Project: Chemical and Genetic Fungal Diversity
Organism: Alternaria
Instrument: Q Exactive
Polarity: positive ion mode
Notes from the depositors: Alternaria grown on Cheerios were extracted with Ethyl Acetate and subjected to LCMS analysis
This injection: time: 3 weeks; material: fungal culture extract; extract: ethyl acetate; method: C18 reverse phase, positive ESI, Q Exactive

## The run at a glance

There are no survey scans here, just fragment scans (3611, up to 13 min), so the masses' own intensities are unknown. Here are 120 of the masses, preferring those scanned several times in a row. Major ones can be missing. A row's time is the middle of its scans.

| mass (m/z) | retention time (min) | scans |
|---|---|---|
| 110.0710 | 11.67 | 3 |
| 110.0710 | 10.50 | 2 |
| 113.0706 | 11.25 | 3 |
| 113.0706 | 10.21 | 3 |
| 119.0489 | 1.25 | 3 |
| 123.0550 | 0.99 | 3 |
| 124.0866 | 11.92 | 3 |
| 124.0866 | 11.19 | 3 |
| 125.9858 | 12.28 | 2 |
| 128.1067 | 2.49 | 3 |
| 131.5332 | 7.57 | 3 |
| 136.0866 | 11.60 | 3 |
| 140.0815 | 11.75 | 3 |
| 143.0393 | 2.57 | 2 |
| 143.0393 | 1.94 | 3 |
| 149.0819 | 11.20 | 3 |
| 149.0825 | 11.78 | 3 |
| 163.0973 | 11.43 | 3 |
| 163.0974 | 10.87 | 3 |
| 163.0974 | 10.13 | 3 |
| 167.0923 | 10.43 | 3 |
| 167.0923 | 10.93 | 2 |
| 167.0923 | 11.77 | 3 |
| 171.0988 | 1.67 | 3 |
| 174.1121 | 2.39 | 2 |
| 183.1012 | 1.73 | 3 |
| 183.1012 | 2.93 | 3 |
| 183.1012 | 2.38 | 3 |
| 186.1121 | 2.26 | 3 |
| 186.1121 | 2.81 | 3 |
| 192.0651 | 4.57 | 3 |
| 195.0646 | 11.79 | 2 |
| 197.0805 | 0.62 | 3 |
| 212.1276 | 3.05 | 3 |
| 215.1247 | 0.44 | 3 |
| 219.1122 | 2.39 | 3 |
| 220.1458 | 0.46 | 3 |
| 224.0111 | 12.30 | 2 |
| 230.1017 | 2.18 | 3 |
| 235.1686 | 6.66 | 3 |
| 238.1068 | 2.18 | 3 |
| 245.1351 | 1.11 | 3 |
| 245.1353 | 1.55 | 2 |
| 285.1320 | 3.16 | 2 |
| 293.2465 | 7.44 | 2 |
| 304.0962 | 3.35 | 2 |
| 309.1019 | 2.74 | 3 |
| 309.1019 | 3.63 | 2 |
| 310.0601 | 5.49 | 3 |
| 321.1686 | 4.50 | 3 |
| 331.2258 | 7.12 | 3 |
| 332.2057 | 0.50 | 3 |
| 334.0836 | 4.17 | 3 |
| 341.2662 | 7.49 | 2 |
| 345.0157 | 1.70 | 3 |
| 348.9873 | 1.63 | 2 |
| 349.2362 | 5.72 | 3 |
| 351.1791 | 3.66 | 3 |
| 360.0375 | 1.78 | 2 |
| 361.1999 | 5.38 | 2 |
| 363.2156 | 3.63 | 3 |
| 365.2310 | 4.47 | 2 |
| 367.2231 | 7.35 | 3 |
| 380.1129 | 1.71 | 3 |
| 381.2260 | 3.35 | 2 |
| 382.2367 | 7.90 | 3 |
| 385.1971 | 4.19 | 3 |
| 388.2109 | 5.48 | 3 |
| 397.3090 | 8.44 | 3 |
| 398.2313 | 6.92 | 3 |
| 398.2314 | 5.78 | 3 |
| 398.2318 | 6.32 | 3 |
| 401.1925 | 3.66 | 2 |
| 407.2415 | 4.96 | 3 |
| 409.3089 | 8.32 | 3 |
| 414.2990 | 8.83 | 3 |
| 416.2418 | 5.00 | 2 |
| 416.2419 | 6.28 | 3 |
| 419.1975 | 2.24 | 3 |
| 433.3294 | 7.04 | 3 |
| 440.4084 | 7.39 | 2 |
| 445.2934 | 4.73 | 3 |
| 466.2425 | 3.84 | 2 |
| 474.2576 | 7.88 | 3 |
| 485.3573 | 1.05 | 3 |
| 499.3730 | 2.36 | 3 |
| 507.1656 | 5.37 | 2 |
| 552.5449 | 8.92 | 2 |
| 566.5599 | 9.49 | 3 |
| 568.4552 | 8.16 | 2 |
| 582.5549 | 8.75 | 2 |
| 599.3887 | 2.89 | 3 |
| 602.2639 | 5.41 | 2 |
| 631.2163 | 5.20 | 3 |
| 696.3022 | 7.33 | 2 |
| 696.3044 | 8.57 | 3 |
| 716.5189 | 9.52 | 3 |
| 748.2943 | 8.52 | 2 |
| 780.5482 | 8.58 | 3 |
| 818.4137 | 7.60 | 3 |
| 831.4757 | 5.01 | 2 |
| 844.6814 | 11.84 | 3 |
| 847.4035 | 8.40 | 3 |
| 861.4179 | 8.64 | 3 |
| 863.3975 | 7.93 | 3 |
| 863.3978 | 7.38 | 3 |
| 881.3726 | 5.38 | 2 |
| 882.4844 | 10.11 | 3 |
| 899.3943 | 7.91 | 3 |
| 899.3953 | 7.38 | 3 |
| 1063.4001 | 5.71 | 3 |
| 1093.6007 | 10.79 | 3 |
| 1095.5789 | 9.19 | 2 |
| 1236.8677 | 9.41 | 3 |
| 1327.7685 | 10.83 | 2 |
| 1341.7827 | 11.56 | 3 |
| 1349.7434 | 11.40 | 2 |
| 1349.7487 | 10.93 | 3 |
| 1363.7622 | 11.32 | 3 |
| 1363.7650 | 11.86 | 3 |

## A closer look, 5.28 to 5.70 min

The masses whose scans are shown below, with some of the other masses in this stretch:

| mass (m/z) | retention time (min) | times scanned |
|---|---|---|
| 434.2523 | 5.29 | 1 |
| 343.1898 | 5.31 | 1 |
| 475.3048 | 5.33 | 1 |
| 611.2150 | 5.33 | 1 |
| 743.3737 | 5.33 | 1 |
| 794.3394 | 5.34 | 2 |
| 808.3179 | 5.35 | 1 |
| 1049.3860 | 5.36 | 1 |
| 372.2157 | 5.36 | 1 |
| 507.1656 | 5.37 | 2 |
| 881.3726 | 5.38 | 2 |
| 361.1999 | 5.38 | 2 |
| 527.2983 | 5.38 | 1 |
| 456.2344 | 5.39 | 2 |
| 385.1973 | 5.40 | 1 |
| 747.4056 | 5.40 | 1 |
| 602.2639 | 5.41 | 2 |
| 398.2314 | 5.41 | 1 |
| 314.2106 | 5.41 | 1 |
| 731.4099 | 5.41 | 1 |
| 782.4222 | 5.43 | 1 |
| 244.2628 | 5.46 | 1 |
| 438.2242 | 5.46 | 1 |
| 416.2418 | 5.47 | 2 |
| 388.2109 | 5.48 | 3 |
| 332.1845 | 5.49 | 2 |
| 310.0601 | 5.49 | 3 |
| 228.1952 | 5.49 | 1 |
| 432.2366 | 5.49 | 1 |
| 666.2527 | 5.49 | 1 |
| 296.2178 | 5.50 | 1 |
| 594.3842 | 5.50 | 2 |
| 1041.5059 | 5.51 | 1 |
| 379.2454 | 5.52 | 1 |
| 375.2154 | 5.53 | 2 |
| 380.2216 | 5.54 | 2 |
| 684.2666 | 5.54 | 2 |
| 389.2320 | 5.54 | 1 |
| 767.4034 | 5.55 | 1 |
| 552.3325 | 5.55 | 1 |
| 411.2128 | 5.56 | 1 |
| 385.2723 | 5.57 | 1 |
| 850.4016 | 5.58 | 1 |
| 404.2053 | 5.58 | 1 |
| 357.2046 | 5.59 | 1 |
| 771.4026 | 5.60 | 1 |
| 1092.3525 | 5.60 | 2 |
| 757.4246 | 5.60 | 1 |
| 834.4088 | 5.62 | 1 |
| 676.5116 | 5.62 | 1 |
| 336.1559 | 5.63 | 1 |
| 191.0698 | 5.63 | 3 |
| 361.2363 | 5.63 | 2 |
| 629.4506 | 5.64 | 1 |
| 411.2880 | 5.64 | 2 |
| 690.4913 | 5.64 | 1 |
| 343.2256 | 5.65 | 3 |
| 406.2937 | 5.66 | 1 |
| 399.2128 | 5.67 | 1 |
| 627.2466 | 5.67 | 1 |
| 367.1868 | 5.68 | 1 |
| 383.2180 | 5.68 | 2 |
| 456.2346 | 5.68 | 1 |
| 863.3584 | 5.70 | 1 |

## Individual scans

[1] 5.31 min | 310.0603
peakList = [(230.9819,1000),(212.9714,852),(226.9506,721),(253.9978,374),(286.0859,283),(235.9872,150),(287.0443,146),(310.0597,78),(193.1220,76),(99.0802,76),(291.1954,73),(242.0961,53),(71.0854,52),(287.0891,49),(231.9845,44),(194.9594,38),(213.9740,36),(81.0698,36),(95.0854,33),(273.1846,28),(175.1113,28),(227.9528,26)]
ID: Likely inorganic or metal-containing ion. (p = 0.80)

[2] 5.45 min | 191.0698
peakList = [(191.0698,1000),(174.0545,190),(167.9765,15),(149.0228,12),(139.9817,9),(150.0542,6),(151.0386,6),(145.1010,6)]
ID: Composition C11H11O3+; not identified further. This scan alone may not settle the call.

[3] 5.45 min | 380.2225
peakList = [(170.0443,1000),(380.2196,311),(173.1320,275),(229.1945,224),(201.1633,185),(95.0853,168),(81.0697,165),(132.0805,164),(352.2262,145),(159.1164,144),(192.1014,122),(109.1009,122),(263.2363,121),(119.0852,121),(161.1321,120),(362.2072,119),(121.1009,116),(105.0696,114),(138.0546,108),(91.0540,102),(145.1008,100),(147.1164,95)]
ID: Tentative composition C24H30NO3+. This scan alone may not settle the call. (p = 0.61)

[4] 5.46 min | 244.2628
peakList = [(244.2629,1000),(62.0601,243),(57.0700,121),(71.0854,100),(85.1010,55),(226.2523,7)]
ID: C15H34NO+; most likely C15H33NO as [M+H]+. No structure assigned. (p = 0.99).
Ranked candidates for C15H33NO [M+H]+: 2-(tridecan-2-ylamino)ethanol, CCCCCCCCCCCC(C)NCCO (0.16); none of these (0.84)

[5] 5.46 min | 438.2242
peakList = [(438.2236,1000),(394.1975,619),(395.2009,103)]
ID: C24H33NNaO5+; most likely C24H33NO5 as [M+Na]+. No structure assigned. (p = 0.96)

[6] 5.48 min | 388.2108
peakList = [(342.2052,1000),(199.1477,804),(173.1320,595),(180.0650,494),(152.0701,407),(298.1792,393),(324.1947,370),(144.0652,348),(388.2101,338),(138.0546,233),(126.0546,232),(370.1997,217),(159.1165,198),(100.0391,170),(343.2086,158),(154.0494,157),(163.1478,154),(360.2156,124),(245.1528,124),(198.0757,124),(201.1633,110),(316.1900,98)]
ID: Composition C22H30NO5+; not identified further. (p = 1.00)

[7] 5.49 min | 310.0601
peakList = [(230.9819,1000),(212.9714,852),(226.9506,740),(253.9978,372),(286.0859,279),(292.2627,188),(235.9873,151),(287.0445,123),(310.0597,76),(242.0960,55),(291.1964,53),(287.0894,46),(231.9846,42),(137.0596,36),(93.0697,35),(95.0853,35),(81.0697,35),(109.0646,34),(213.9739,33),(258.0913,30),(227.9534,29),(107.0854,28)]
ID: Likely inorganic or metal-containing ion. (p = 0.80)

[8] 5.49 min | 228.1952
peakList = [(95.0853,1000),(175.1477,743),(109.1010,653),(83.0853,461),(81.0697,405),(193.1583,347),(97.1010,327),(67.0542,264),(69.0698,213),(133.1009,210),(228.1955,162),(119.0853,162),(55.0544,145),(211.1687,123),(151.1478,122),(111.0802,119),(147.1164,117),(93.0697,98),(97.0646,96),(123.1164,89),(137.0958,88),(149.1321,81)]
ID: Composition C13H26NO2+; not identified further. (p = 1.00) Class: Fatty Acyls.

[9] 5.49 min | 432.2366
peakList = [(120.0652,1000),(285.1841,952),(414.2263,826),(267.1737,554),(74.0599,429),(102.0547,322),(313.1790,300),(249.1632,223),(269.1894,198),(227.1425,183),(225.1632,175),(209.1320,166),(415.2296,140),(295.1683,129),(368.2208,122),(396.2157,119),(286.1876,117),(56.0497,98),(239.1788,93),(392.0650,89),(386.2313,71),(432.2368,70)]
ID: C24H34NO6+; most likely C24H33NO6 as [M+H]+. No structure assigned. (p = 0.70)

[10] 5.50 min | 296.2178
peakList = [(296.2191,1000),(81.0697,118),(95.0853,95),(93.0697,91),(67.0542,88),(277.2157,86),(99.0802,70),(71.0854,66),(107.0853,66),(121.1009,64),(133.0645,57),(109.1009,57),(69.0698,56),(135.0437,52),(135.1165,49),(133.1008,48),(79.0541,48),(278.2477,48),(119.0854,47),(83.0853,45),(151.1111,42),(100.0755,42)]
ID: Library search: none. No formula scored well. By mass alone: 99.0802 C6H11O+, 95.0853 C7H11+, 93.0697 C7H9+, 81.0697 C6H9+, 67.0542 C5H7+.

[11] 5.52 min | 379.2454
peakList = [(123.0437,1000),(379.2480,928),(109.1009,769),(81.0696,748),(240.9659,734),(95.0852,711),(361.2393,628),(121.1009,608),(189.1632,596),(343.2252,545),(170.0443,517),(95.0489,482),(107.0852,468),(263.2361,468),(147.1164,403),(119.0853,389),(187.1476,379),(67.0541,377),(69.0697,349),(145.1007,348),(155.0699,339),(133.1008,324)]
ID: C22H35O5+; most likely C22H34O5 as [M+H]+. No structure assigned. (p = 0.92) Class: Prenol lipids.

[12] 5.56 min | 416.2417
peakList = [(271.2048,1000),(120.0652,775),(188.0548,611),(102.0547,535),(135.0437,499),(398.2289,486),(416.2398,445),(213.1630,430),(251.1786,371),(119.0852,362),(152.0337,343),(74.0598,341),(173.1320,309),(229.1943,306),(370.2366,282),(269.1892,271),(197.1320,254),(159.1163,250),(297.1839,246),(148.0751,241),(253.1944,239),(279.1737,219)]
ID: Comes out with scan 5, and the two masses fit one molecule, C24H33NO5, as [M+Na]+ there and [M+H]+ here. So this ion is probably C24H34NO5+.

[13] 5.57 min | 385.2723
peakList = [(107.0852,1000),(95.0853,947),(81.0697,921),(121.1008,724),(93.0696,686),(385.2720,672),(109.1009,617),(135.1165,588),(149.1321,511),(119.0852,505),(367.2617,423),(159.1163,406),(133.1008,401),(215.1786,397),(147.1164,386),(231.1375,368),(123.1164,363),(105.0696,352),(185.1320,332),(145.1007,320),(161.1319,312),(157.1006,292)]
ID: Composition C25H37O3+; not identified further. (p = 1.00)

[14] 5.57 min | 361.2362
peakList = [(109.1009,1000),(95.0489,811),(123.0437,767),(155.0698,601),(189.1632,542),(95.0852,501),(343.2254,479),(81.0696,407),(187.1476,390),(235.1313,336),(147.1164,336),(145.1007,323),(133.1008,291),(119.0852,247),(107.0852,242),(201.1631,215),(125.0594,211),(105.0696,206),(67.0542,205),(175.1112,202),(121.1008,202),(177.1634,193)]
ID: Composition C22H33O4+; not identified further. (p = 1.00) Class: Prenol lipids.

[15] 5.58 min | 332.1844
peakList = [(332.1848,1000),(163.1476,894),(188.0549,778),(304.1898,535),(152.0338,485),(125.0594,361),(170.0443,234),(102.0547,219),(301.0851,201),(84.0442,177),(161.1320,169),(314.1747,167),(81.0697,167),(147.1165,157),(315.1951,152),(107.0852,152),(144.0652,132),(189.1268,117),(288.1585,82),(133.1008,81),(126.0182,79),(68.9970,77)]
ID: Composition C19H26NO4+; not identified further. (p = 1.00)

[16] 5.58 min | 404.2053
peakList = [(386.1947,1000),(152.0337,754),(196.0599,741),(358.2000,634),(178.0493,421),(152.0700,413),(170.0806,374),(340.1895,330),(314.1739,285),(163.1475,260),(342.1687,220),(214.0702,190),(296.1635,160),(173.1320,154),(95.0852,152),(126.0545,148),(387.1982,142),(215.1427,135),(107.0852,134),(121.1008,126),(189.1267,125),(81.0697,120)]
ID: C22H30NO6+; most likely C22H29NO6 as [M+H]+. No structure assigned. (p = 0.98)

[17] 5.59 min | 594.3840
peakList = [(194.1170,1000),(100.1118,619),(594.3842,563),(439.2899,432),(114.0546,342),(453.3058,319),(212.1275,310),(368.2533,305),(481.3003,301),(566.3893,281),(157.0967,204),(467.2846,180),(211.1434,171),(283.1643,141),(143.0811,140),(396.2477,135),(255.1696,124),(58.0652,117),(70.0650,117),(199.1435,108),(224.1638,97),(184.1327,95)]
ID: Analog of destruxin B2 (CC(C)CC1OC(=O)CCNC(=O)C(C)N(C)C(=O)C(C(C)C)N(C)C(=O)C(C(C)C)NC(=O)C2CCCN2C1=O); mass difference +14.0157, +CH2. Likely C30H51N5O7, observed as [M+H]+. The link is tentative.

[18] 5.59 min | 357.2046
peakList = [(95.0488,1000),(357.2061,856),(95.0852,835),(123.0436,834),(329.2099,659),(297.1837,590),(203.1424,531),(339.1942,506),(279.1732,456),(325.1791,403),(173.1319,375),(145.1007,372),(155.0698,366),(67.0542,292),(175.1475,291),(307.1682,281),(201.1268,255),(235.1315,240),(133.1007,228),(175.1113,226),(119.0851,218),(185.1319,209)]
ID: Composition C22H29O4+; not identified further. (p = 1.00) Class: Prenol lipids.

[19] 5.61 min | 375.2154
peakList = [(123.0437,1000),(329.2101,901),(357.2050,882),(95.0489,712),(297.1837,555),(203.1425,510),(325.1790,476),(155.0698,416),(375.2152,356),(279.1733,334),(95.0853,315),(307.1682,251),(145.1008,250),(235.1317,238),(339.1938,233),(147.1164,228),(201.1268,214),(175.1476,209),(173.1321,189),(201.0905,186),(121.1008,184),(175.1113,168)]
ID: Composition C22H31O5+; not identified further. (p = 1.00) Class: Prenol lipids.

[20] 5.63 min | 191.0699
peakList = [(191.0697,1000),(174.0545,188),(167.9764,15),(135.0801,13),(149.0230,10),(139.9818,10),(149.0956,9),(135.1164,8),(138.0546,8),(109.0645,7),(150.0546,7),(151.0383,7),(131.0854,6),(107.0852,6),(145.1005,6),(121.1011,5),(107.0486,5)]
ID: Reads as calcium adduct ion (CaC5H15N2O3+). (p = 0.74)

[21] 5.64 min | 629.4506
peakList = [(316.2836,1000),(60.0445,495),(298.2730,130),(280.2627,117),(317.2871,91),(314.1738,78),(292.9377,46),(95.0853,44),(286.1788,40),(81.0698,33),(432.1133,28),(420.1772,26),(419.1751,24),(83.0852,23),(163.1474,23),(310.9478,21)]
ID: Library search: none. Candidate ion formulas, none certain: C37H61N2O6+ 0.60. By mass alone: 60.0445 C2H6NO+.

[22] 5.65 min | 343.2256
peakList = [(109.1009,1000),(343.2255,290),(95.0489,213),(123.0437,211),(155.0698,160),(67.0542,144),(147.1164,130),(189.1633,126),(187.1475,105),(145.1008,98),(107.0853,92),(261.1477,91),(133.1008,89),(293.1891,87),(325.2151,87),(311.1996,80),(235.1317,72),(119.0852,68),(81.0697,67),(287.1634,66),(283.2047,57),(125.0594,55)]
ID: Composition C22H31O3+; not identified further. (p = 1.00) Class: Prenol lipids.

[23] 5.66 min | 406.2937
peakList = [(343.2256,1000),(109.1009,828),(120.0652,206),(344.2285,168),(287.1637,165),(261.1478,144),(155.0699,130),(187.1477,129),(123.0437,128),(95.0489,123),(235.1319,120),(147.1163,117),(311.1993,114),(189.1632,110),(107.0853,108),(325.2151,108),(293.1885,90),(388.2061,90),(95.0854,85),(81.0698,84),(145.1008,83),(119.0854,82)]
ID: Composition C24H40NO4+; not identified further. (p = 0.99) Class: Prenol lipids.

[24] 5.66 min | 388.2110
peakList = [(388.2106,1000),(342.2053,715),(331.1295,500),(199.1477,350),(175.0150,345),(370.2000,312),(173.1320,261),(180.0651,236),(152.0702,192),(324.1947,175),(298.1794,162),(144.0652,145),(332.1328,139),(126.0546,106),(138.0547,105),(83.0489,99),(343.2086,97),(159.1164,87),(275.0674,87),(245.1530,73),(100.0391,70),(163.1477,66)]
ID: C22H30NO5+; most likely C22H29NO5 as [M+H]+. No structure assigned. (p = 0.80)

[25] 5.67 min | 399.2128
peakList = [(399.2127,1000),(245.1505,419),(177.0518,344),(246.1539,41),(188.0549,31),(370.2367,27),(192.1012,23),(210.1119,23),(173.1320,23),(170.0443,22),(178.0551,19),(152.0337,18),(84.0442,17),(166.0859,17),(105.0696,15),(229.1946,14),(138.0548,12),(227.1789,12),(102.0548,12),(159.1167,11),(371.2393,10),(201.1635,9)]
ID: C22H32NaO5+; most likely C22H32O5 as [M+Na]+. No structure assigned. (p = 0.95)

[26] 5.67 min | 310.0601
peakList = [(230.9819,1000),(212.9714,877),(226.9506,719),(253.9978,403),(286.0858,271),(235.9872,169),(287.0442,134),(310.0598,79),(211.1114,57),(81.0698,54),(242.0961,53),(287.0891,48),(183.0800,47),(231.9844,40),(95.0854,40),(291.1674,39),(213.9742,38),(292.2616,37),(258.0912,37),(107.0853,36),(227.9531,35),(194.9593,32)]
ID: Likely inorganic or metal-containing ion. (p = 0.80)

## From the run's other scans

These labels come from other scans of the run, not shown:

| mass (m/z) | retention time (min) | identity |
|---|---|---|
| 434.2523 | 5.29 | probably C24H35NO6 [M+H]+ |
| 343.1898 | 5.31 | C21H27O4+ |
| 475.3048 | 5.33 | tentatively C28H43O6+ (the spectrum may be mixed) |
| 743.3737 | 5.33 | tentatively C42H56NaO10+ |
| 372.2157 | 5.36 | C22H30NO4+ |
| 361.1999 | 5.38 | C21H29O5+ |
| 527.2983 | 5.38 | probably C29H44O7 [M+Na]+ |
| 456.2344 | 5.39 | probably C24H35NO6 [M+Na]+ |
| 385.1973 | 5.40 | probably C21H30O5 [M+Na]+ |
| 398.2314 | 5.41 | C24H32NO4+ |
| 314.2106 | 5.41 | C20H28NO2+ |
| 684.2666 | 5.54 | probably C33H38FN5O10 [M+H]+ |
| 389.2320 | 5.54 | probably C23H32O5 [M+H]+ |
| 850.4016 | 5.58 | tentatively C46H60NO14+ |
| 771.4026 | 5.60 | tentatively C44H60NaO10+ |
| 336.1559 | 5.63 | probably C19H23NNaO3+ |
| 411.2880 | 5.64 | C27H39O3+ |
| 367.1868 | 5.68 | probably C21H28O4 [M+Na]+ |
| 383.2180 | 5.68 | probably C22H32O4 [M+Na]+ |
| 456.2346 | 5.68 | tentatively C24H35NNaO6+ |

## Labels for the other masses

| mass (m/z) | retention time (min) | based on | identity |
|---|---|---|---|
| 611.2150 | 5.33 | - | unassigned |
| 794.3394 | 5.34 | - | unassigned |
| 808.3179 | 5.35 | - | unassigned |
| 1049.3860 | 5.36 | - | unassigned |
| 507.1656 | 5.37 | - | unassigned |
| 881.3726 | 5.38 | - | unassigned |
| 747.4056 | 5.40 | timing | probably [2M+Na]+ of the molecule that gives 385.1973 (C21H30O5) |
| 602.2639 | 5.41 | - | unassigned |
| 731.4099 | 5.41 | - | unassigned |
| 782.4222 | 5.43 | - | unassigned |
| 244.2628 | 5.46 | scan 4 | probably C15H33NO [M+H]+ |
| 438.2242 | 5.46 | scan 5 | probably C24H33NO5 [M+Na]+ |
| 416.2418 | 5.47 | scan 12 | C24H34NO5+ |
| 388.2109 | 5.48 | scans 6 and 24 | probably C22H29NO5 [M+H]+ |
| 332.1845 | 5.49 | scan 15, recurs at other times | C19H26NO4+ (perhaps background, or a peak's tail) |
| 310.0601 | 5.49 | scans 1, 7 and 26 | probably an inorganic or metal-containing ion |
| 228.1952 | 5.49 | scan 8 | C13H26NO2+ |
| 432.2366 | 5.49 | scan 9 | probably C24H33NO6 [M+H]+ |
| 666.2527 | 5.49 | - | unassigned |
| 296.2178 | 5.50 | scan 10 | unassigned |
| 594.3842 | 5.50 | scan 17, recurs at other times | probably C30H51N5O7 [M+H]+ (perhaps background, or a peak's tail) |
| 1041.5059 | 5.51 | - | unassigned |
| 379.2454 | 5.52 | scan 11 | probably C22H34O5 [M+H]+ |
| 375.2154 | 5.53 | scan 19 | C22H31O5+ |
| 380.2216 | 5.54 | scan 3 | tentatively C24H30NO3+ |
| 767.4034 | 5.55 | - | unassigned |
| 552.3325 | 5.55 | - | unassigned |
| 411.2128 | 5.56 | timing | probably [M+Na]+ of the molecule that gives 389.2320 (C23H32O5) |
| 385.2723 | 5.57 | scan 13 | C25H37O3+ |
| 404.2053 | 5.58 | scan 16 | probably C22H29NO6 [M+H]+ |
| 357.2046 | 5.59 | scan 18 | C22H29O4+ |
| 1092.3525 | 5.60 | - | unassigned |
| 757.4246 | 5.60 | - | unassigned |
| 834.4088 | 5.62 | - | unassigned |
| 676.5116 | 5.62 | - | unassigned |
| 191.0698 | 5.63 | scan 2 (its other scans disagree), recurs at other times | probably C11H11O3+ (perhaps background, or a peak's tail) |
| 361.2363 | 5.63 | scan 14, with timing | probably [M+H]+ of the molecule that gives 383.2180 (C22H32O4) |
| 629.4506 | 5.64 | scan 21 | unassigned |
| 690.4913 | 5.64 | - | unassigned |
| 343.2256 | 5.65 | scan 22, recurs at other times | C22H31O3+ (perhaps background, or a peak's tail) |
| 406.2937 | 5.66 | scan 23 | C24H40NO4+ |
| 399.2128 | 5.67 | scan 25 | probably C22H32O5 [M+Na]+ |
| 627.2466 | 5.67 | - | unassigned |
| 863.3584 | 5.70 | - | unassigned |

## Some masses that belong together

- At 5.40 min, 2 masses probably come from one molecule, C21H30O5: 385.1973 [M+Na]+ and 747.4056 [2M+Na]+.
- At 5.54 min, 2 masses probably come from one molecule, C23H32O5: 389.2320 [M+H]+ and 411.2128 [M+Na]+.
- At 5.68 min, 2 masses probably come from one molecule, C22H32O4: 383.2180 [M+Na]+ and 361.2363 [M+H]+.